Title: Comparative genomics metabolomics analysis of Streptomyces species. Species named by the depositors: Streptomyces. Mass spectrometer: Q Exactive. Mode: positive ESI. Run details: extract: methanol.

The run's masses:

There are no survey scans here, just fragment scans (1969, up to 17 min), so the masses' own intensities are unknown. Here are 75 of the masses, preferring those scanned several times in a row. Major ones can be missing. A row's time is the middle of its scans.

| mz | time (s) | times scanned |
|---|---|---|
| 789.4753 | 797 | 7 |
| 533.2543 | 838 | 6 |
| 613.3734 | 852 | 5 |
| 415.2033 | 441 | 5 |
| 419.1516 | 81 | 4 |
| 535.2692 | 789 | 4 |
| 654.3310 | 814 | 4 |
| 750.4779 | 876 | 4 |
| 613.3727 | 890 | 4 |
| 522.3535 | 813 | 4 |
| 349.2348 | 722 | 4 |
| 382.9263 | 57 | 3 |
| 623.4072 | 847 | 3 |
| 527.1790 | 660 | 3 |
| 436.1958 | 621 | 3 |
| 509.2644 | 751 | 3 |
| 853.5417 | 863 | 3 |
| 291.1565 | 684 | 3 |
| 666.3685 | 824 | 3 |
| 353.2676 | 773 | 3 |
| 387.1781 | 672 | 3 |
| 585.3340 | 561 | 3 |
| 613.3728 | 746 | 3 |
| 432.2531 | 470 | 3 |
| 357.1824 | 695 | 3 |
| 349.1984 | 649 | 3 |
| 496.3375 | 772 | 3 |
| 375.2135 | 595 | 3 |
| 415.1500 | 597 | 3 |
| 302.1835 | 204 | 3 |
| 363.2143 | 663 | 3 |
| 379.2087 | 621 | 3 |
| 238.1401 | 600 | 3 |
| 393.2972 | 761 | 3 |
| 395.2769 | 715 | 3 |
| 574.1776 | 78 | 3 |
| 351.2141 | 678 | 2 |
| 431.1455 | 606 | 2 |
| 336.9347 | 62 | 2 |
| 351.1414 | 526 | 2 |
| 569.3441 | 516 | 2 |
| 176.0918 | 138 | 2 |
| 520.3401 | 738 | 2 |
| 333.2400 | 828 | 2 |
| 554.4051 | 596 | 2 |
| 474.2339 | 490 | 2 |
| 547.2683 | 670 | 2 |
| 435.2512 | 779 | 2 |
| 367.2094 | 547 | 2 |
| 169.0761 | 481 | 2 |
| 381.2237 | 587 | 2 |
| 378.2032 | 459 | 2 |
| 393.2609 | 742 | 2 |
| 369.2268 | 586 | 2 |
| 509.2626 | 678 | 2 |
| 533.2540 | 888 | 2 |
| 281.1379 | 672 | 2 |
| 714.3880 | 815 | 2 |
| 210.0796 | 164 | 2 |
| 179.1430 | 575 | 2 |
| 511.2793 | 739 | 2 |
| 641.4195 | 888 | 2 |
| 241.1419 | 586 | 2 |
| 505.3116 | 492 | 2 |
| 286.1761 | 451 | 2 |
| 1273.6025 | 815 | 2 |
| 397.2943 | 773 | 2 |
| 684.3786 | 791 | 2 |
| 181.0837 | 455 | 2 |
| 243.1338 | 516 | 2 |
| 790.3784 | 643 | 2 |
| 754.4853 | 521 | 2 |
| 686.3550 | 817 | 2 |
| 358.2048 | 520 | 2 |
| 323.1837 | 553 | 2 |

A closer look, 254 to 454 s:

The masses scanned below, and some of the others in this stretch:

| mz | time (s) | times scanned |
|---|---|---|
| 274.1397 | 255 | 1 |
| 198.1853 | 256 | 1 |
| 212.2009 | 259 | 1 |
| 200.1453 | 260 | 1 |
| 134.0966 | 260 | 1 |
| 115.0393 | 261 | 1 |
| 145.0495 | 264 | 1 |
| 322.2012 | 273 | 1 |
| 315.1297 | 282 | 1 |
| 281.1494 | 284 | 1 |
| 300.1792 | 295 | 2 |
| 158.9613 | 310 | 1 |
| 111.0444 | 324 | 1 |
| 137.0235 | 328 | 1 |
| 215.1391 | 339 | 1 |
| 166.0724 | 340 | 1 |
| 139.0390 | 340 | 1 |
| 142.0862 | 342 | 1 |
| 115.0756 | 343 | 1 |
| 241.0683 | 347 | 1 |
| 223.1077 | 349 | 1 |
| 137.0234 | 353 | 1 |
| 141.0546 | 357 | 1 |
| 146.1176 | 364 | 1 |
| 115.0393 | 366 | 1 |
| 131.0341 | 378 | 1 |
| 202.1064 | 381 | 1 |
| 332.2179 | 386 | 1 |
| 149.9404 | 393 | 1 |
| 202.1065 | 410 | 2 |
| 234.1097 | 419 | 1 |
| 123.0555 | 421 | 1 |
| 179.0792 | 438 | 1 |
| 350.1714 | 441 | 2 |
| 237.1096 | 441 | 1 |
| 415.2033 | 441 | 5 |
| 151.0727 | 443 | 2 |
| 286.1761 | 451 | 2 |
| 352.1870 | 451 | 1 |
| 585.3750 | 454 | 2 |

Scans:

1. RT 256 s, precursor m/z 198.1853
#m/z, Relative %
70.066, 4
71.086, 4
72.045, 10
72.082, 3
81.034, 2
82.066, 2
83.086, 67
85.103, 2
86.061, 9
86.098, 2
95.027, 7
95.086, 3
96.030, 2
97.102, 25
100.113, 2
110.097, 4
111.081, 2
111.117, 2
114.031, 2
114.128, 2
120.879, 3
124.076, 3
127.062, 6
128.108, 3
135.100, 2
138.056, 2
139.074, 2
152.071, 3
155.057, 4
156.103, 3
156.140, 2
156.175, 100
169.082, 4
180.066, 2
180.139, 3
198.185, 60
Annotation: Ion C12H24NO+, likely [M+H]+ of C12H23NO; structure open. Estimated probability 0.84.
Peak formulas, by exact mass: 198.185 precursor; 156.175 C10H22N+ loss of C2H2O; 97.102 C7H13+ loss of C5H11NO; 86.061 C4H8NO+ loss of C8H16; 83.086 C6H11+ loss of C6H13NO; 72.045 C3H6NO+ loss of C9H18; 71.086 C5H11+ loss of C7H13NO; 70.066 C4H8N+ loss of C8H16O

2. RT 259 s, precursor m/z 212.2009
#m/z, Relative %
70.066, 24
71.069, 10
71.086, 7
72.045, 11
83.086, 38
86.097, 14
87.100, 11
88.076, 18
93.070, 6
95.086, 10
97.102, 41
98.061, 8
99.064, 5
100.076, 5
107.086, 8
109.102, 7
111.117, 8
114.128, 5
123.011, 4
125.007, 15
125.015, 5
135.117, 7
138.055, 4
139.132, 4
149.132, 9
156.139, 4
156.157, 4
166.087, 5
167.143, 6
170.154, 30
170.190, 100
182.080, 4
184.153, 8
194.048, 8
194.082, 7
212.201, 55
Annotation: Ion C13H26NO+, likely [M+H]+ of C13H25NO; structure open. Estimated probability 0.80.
Chance of each structure for C13H25NO [M+H]+: N-undec-10-enylacetamide, C=CCCCCCCCCCNC(C)=O: 0.15; something else: 0.85
Peak formulas, by exact mass: 212.201 precursor; 170.190 C11H24N+ loss of C2H2O; 170.154 C10H20NO+ loss of C3H6; 167.143 C11H19O+ loss of C2H7N; 149.132 C11H17+; 135.117 C10H15+; 114.128 C7H16N+ loss of C6H10O; 111.117 C8H15+ loss of C5H11NO; 109.102 C8H13+ loss of C5H13NO; 107.086 C8H11+; 100.076 C5H10NO+ loss of C8H16; 98.061 C5H8NO+ loss of C8H18; 97.102 C7H13+ loss of C6H13NO; 95.086 C7H11+ loss of C6H15NO; 93.070 C7H9+; 88.076 C4H10NO+ loss of C9H16; 86.097 C5H12N+ loss of C8H14O; 83.086 C6H11+ loss of C7H15NO; 72.045 C3H6NO+ loss of C10H20; 71.086 C5H11+ loss of C8H15NO; 70.066 C4H8N+ loss of C9H18O

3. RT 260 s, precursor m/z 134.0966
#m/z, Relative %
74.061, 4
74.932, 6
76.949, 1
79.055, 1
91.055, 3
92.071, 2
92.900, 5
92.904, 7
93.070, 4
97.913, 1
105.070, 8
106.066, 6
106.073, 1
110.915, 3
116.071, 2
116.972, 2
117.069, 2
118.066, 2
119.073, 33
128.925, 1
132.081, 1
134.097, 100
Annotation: [M+H-H2O]+ of C9H13NO, probably Halostachine, CNCC(O)c1ccccc1. Estimated probability 0.81.
Chance of each structure for C9H13NO [M+H-H2O]+: Halostachine, CNCC(O)c1ccccc1: 0.81; something else: 0.19
Peak formulas, by exact mass: 134.097 precursor; 119.073 C8H9N+•; 118.066 C8H8N+ loss of CH4; 117.069 C9H9+ loss of NH3; 106.066 C7H8N+ loss of C2H4; 105.070 C8H9+ loss of CH3N; 93.070 C7H9+ loss of C2H3N; 91.055 C7H7+ benzyl/tropylium

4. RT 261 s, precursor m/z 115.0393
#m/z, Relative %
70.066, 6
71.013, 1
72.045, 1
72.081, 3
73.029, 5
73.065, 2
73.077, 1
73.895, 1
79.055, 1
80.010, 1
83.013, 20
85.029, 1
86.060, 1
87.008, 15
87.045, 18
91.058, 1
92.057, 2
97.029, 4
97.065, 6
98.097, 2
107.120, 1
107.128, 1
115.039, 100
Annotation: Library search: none. No formula scored well. Neutral losses: CO to 87.045, C2H4 to 87.008, CH4O to 83.013, C2H2O to 73.029. Low-mass fragments fit 97.029 C5H5O2+, 87.045 C4H7O2+, 87.008 C3H3O3+, 85.029 C4H5O2+, 83.013 C4H3O2+.

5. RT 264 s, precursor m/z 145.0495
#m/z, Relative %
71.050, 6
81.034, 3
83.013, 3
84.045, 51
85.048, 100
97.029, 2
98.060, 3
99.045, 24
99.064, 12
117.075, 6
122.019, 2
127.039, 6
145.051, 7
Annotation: The ion is C6H9O4+.

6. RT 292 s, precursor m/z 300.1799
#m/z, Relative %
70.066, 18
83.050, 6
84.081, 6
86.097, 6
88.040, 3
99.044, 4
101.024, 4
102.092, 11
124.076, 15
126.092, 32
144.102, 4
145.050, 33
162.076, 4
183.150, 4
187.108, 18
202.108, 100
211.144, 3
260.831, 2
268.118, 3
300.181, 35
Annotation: Ion formula probably C15H26NO5+. Estimated probability 0.69.
Peak formulas, by exact mass: 300.181 precursor; 202.108 C9H16NO4+ loss of C6H10O; 145.050 C6H9O4+ loss of C9H17NO; 144.102 C7H14NO2+ loss of C8H12O3; 126.092 C7H12NO+ loss of C8H14O4; 124.076 C7H10NO+ loss of C8H16O4; 102.092 C5H12NO+ loss of C10H14O4; 99.044 C5H7O2+; 86.097 C5H12N+; 84.081 C5H10N+; 83.050 C5H7O+; 70.066 C4H8N+

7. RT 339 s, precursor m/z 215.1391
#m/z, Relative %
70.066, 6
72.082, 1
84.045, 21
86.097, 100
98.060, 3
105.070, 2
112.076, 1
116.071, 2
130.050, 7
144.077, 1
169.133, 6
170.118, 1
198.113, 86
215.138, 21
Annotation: Ion C10H19N2O3+, likely [M+H]+ of C10H18N2O3; structure open. Estimated probability 0.98. Likely class: Carboxylic acids and derivatives.
Chance of each structure for C10H18N2O3 [M+H]+: 2-amino-5-oxo-5-piperidin-1-ylpentanoic acid, NC(CCC(=O)N1CCCCC1)C(=O)O (in silico): 0.13; something else: 0.87
Peak formulas, by exact mass: 215.138 precursor; 198.113 C10H16NO3+ loss of NH3; 169.133 C9H17N2O+ loss of CH2O2; 130.050 C5H8NO3+ loss of C5H11N; 86.097 C5H12N+ loss of C5H7NO3; 84.045 C4H6NO+ loss of C6H13NO2; 70.066 C4H8N+ loss of C6H11NO3

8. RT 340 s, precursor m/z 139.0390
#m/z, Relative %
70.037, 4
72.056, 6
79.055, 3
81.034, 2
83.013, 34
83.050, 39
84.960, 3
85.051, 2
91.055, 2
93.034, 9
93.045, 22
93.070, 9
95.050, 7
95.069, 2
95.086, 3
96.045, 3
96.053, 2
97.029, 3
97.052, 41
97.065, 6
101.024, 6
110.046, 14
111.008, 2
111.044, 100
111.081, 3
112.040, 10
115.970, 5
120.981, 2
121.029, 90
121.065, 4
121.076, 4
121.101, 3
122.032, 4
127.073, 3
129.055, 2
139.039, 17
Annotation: The ion is C7H7O3+. Estimated probability 0.99.
Peak formulas, by exact mass: 139.039 precursor; 121.029 C7H5O2+ loss of H2O; 111.044 C6H7O2+ loss of CO; 101.024 C4H5O3+ loss of C3H2; 93.034 C6H5O+ loss of CH2O2; 83.050 C5H7O+ loss of C2O2; 83.013 C4H3O2+ loss of C3H4O

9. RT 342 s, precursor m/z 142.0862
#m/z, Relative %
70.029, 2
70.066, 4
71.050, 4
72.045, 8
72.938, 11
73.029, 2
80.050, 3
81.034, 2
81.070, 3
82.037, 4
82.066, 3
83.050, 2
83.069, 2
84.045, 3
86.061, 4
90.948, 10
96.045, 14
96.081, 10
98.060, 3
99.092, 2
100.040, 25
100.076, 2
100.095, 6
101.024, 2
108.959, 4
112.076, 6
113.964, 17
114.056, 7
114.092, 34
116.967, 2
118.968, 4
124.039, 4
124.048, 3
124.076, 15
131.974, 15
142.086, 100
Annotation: The ion is C7H12NO2+. Estimated probability 1.00.
Peak formulas, by exact mass: 142.086 precursor; 124.076 C7H10NO+ loss of H2O; 114.092 C6H12NO+ loss of CO; 114.056 C5H8NO2+ loss of C2H4; 112.076 C6H10NO+ loss of CH2O; 100.076 C5H10NO+ loss of C2H2O; 100.040 C4H6NO2+ loss of C3H6; 98.060 C5H8NO+ loss of C2H4O; 96.081 C6H10N+ loss of CH2O2; 96.045 C5H6NO+ loss of C2H6O; 86.061 C4H8NO+ loss of C3H4O; 84.045 C4H6NO+ loss of C3H6O; 83.050 C5H7O+ loss of C2H5NO; 82.066 C5H8N+ loss of C2H4O2; 81.070 C6H9+ loss of CH3NO2; 81.034 C5H5O+ loss of C2H7NO; 80.050 C5H6N+ loss of C2H6O2; 73.029 C3H5O2+ loss of C4H7N; 72.045 C3H6NO+ loss of C4H6O; 71.050 C4H7O+ loss of C3H5NO; 70.066 C4H8N+ loss of C3H4O2; 70.029 C3H4NO+ loss of C4H8O

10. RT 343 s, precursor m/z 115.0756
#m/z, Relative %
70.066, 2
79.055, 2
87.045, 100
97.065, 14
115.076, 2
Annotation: Ion C6H11O2+, likely [M+H]+ of C6H10O2; structure open. Estimated probability 0.99.
Chance of each structure for C6H10O2 [M+H]+: Ethyl crotonate, CC=CC(=O)OCC: 0.11; 3-hexenoic acid, CCC=CCC(=O)O: 0.07; Ethyl methacrylate, C=C(C)C(=O)OCC: 0.04; something else: 0.78
Peak formulas, by exact mass: 115.076 precursor; 97.065 C6H9O+ loss of H2O; 87.045 C4H7O2+ loss of C2H4

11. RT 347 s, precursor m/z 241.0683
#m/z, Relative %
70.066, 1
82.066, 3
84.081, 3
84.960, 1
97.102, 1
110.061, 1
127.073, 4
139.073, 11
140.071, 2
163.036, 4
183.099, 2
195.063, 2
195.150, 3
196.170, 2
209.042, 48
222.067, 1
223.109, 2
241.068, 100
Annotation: Ion C9H14NaO6+, likely [M+Na]+ of C9H14O6; structure open. Estimated probability 0.96.
Peak formulas, by exact mass: 241.068 precursor; 209.042 C8H10NaO5+ loss of CH4O; 163.036 C7H8NaO3+ loss of C2H6O3; 139.073 C6H12NaO2+ loss of C3H2O4; 127.073 C5H12NaO2+ loss of C4H2O4

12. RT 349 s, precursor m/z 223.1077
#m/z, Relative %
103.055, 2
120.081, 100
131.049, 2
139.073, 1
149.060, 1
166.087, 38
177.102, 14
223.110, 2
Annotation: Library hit: Glycyl-L-phenylalanine; C11H14N2O3; [M+H]+; NCC(=O)NC(Cc1ccccc1)C(=O)O.
Peak formulas, by exact mass: 223.110 precursor; 177.102 C10H13N2O+ loss of CH2O2; 166.087 C9H12NO2+ (*NC(Cc1ccccc1)C(=O)O); 149.060 C9H9O2+ (*C(Cc1ccccc1)C(=O)O); 131.049 C9H7O+ loss of C2H8N2O2; 120.081 C8H10N+ phenylalanine immonium; 103.055 C8H7+ loss of C3H8N2O3

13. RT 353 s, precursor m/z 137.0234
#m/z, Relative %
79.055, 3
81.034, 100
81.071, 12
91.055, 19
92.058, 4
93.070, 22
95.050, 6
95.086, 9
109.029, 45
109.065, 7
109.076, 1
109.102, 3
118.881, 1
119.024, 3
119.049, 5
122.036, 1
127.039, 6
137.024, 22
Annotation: The ion is C7H5O3+. Estimated probability 1.00.
Peak formulas, by exact mass: 137.024 precursor; 109.029 C6H5O2+ loss of CO; 81.034 C5H5O+ loss of C2O2

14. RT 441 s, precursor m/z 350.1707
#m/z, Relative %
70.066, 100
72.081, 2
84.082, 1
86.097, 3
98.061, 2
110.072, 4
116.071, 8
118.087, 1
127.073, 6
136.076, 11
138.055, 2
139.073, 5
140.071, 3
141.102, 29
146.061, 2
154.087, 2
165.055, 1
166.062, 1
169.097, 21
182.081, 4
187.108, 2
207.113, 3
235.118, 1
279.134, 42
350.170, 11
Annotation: [M+H]+ of C17H23N3O5; probably Ala-Pro-Tyr, CC(N)C(=O)N1CCCC1C(=O)NC(Cc1ccc(O)cc1)C(=O)O or a near isomer. Estimated probability 0.74.
Peak formulas, by exact mass: 350.170 precursor; 279.134 C14H19N2O4+ loss of C3H5NO; 182.081 C9H12NO3+ loss of C8H12N2O2; 169.097 C8H13N2O2+ loss of C9H11NO3; 141.102 C7H13N2O+; 136.076 C8H10NO+; 116.071 C5H10NO2+; 110.072 C5H8N3+; 70.066 C4H8N+

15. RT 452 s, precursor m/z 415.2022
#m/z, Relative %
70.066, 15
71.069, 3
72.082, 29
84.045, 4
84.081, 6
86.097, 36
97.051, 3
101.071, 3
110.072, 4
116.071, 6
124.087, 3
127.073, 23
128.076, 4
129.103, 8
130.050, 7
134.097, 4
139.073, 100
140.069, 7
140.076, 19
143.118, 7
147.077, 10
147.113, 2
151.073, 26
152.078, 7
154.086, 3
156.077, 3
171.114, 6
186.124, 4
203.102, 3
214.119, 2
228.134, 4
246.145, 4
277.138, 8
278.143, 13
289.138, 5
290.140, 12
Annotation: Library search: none. No formula scored well. Low-mass fragments fit 171.114 C8H15N2O2+, 147.077 C5H11N2O3+, 143.118 C7H15N2O+, 130.050 C5H8NO3+, 129.103 C6H13N2O+, 116.071 C5H10NO2+, 86.097 C5H12N+, 84.081 C5H10N+. Possible markers: 86.097 (leucine or isoleucine immonium).

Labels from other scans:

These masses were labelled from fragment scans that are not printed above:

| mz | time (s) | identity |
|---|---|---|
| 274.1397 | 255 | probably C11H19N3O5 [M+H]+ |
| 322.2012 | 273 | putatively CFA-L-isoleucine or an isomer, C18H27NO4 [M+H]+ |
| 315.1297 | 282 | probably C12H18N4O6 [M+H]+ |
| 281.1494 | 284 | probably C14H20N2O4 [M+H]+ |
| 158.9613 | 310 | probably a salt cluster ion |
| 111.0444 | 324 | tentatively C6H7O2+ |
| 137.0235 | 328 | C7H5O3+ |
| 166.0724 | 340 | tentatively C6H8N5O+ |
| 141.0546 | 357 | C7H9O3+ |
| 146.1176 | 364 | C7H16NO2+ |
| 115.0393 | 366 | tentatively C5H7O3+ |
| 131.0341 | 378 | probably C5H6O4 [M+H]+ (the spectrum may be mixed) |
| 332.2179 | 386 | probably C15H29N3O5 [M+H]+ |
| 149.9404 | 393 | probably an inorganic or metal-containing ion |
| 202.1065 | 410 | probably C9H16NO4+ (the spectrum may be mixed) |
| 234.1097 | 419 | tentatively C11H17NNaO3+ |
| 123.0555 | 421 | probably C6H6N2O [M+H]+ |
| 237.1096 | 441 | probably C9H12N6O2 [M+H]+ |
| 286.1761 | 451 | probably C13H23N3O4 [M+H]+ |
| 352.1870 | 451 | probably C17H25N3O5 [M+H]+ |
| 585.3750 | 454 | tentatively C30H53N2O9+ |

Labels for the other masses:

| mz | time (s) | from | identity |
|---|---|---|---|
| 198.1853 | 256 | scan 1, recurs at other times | probably C12H23NO [M+H]+ (perhaps background, or a peak's tail) |
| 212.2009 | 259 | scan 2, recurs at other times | probably C13H25NO [M+H]+ (perhaps background, or a peak's tail) |
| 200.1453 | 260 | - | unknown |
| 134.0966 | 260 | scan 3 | likely Halostachine, C9H13NO [M+H-H2O]+ |
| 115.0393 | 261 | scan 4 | unknown |
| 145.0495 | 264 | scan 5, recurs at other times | probably C6H9O4+ (perhaps background, or a peak's tail) |
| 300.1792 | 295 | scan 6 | tentatively C15H26NO5+ |
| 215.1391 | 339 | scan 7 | probably C10H18N2O3 [M+H]+ |
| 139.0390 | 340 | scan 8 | C7H7O3+ |
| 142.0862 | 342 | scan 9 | C7H12NO2+ |
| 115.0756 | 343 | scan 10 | probably C6H10O2 [M+H]+ |
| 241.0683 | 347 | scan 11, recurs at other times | probably C9H14O6 [M+Na]+ (perhaps background, or a peak's tail) |
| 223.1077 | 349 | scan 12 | putatively Glycyl-L-phenylalanine, C11H14N2O3 [M+H]+ |
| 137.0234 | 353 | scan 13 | C7H5O3+ |
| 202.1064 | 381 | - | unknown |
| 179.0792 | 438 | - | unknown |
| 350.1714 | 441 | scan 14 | likely Ala-Pro-Tyr or an isomer, C17H23N3O5 [M+H]+ |
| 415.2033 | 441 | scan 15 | unknown |
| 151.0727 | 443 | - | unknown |